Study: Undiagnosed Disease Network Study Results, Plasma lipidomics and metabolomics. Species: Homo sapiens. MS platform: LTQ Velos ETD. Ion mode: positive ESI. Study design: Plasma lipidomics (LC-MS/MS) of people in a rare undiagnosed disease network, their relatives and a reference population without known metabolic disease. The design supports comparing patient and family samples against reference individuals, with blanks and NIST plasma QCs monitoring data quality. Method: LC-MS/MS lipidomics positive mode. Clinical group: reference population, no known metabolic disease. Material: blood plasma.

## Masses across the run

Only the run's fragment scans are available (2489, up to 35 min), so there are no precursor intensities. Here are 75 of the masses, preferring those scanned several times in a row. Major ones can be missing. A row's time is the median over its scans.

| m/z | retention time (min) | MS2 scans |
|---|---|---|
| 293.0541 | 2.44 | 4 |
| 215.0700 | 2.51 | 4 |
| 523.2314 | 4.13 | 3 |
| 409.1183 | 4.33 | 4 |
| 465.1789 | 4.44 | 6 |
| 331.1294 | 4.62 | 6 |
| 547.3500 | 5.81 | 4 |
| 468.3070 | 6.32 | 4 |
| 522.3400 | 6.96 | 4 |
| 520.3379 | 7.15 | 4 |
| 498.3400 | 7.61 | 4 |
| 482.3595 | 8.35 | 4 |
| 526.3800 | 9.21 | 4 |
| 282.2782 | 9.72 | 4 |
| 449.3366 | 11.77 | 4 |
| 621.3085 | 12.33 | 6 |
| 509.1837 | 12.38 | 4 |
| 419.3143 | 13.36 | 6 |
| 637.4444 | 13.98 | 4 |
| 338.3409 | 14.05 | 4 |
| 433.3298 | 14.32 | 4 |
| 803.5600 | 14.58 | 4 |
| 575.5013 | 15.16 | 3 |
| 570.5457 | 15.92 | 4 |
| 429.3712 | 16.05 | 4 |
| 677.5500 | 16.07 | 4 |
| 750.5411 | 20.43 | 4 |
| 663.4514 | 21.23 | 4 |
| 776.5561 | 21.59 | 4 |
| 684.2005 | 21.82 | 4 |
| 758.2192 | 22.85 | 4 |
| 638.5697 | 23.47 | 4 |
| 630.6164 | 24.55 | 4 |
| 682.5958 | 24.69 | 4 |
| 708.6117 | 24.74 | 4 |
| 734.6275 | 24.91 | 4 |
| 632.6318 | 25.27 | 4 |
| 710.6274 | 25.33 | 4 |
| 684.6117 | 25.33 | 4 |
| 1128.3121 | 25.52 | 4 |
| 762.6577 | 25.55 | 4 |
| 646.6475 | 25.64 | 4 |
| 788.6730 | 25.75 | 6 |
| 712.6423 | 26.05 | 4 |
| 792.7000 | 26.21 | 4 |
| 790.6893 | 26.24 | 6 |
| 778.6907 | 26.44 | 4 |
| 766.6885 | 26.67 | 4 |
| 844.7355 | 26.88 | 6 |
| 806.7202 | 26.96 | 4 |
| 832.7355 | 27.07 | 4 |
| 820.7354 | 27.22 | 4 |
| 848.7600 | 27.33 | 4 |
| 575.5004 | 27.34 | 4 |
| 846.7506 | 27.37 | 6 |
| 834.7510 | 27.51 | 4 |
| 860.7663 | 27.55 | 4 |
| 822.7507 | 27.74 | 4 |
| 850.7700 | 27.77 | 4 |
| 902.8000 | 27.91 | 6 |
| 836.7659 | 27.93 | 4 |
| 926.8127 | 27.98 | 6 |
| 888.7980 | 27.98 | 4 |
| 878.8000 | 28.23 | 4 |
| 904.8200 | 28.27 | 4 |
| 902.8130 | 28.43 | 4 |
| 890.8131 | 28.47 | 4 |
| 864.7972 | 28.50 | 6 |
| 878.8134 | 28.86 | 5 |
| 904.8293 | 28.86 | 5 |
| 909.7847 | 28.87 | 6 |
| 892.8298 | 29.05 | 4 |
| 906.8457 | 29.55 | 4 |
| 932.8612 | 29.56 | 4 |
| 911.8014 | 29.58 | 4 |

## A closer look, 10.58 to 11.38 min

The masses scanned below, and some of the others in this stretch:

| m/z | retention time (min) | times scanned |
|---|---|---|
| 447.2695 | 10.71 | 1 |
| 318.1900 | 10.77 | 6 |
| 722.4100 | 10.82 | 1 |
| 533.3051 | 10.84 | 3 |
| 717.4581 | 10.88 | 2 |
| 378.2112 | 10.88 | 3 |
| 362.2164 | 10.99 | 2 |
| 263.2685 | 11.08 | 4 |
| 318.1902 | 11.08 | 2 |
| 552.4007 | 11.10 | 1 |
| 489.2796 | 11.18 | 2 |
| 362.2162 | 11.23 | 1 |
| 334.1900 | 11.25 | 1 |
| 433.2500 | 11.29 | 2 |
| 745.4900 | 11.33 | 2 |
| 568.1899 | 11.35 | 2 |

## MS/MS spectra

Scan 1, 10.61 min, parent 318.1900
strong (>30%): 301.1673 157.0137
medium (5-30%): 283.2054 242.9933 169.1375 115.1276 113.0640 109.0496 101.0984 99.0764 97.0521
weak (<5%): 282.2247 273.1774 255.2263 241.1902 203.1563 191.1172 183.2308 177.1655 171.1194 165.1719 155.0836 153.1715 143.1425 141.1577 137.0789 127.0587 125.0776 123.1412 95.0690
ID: Best ion formula, uncertain: C15H28NO6+. This scan alone may not settle the call.

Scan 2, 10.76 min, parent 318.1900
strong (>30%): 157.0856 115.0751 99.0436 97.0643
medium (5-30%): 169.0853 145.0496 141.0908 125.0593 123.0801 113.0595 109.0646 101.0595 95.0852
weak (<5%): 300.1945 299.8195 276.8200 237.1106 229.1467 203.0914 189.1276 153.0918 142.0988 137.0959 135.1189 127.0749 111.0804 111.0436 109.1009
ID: Likely formula C15H24O6 ([M+NH4]+, ion C15H28NO6+). Confidence 0.87.
Fragment ions: 203.0914 C9H15O5+; 169.0853 C9H13O3+; 157.0856 C8H13O3+; 145.0496 C6H9O4+; 141.0908 C8H13O2+; 137.0959 C9H13O+; 125.0593 C7H9O2+; 123.0801 C8H11O+; 115.0751 C6H11O2+; 113.0595 C6H9O2+; 111.0436 C6H7O2+; 109.0646 C7H9O+; 101.0595 C5H9O2+; 99.0436 C5H7O2+; 97.0643 C6H9O+; 95.0852 C7H11+
Candidates for C15H24O6 [M+NH4]+, with the chance of each: CC=COC1C(C2COC(C)(C)O2)OC2OC(C)(C)OC21 0.11; not listed 0.89

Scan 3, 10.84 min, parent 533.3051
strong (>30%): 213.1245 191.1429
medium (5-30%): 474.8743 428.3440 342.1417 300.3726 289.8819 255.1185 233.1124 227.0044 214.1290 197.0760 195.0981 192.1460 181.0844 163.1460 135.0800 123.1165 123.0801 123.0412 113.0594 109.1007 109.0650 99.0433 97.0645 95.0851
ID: Low-mass fragments fit 135.0800 C9H11O+, 123.1165 C9H15+, 123.0801 C8H11O+, 113.0594 C6H9O2+, 109.1007 C8H13+, 109.0650 C7H9O+, 97.0645 C6H9O+, 95.0851 C7H11+.

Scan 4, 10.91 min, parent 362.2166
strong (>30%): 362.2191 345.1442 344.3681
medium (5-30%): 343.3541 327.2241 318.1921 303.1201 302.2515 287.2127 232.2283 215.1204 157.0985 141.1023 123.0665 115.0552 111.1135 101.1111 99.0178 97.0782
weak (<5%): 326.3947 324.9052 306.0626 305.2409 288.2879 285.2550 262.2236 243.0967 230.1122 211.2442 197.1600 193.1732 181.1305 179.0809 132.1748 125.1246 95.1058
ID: Low-mass fragments fit 141.1023 C7H13N2O+, 123.0665 C5H7N4+.

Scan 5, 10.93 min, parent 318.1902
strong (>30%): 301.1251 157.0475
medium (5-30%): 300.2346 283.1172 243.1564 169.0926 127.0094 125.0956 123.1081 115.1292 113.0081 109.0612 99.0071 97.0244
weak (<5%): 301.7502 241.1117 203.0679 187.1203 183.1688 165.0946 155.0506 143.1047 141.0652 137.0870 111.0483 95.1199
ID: The ion is C15H28NO6+. This scan alone may not settle the call. Much of the strong signal is not assigned to this ion.

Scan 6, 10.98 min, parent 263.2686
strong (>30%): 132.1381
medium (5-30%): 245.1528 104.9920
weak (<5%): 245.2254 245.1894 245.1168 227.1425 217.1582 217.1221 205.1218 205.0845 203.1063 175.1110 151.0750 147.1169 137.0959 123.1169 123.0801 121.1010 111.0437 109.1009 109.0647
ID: Best ion formula, uncertain: C14H35N2O2+. Confidence 0.74.
Fragment ions: 132.1381 C7H18NO+

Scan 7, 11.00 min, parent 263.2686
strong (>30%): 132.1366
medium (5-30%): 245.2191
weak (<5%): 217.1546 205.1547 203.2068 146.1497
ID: Best ion formula, uncertain: C14H35N2O2+. This scan alone may not settle the call. Much of the strong signal is not assigned to this ion.

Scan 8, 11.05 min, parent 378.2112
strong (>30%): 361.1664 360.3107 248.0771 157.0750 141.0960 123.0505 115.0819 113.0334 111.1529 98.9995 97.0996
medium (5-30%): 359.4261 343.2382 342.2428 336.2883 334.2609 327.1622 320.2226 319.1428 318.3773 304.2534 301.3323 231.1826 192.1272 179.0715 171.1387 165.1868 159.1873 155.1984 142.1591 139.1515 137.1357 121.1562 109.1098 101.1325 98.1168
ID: Low-mass fragments fit 157.0750 C10H9N2+, 142.1591 C9H20N+, 101.1325 C7H17+.

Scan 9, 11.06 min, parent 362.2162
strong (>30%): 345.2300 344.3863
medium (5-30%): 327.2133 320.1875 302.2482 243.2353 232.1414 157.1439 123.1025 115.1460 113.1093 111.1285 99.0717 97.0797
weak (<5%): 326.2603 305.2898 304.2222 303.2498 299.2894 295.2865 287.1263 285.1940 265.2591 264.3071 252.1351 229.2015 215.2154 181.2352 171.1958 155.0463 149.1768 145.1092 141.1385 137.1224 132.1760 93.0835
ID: The ion is C17H32NO7+. This scan alone may not settle the call.

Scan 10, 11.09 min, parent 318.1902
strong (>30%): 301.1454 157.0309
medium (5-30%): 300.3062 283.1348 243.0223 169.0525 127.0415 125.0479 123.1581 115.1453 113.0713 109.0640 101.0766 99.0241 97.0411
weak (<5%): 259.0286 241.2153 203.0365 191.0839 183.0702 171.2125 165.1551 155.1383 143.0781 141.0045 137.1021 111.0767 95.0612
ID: The ion is C15H28NO6+. This scan alone may not settle the call. Much of the strong signal is not assigned to this ion.

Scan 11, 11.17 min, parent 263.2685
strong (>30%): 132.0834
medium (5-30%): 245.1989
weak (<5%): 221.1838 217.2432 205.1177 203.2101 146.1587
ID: Best ion formula, uncertain: C14H35N2O2+. This scan alone may not settle the call. Much of the strong signal is not assigned to this ion.

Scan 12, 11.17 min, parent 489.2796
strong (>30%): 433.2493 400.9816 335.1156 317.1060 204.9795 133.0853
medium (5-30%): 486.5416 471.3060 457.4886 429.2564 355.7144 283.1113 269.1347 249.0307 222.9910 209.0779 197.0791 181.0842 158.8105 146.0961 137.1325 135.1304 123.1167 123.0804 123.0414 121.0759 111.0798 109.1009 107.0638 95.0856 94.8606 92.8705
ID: Best ion formula, uncertain: C26H42NaO7+. This scan alone may not settle the call.

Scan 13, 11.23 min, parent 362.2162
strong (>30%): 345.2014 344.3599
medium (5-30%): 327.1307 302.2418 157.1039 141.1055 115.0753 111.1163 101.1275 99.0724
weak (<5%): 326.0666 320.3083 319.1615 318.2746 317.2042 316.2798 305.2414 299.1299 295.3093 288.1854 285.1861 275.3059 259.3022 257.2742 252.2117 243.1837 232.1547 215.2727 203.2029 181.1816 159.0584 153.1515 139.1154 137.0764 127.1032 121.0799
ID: The ion is C17H32NO7+. This scan alone may not settle the call.

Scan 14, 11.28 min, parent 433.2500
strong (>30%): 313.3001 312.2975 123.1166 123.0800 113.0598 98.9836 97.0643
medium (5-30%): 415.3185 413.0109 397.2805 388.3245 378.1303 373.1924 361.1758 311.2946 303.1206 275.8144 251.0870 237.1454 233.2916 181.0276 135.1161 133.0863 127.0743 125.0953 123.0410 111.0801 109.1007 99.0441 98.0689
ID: Low-mass fragments fit 135.1161 C10H15+, 123.1166 C9H15+, 123.0800 C8H11O+, 113.0598 C6H9O2+, 111.0801 C7H11O+, 109.1007 C8H13+, 99.0441 C5H7O2+, 97.0643 C6H9O+.

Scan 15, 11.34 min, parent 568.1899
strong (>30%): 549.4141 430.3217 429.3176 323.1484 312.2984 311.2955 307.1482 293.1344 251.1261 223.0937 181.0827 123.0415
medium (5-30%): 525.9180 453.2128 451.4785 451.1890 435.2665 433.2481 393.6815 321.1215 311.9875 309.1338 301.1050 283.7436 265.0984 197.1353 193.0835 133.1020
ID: Likely siloxane background ion. This scan alone may not settle the call. Confidence 0.93.

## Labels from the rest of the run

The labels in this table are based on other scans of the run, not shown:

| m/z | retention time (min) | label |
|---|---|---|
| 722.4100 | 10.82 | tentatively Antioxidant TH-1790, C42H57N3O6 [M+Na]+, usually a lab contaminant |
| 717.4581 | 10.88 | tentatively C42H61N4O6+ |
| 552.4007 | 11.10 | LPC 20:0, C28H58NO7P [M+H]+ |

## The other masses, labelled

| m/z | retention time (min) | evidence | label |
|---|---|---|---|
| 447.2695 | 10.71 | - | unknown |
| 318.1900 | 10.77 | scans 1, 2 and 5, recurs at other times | probably C15H24O6 [M+NH4]+ (perhaps background, or a peak's tail) |
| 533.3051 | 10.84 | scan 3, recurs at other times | unknown (perhaps background, or a peak's tail) |
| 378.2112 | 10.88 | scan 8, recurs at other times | unknown (perhaps background, or a peak's tail) |
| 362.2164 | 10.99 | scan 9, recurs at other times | probably C17H32NO7+ (perhaps background, or a peak's tail) |
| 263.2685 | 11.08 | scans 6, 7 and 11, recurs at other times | tentatively C14H35N2O2+ (perhaps background, or a peak's tail) |
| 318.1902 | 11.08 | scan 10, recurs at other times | probably C15H28NO6+ (the spectrum may be mixed) (perhaps background, or a peak's tail) |
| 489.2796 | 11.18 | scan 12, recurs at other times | tentatively C26H42NaO7+ (perhaps background, or a peak's tail) |
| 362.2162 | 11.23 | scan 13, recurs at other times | probably C17H32NO7+ (perhaps background, or a peak's tail) |
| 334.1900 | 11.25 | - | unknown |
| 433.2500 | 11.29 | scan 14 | unknown |
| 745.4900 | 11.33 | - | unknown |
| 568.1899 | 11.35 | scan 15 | probably a siloxane background ion |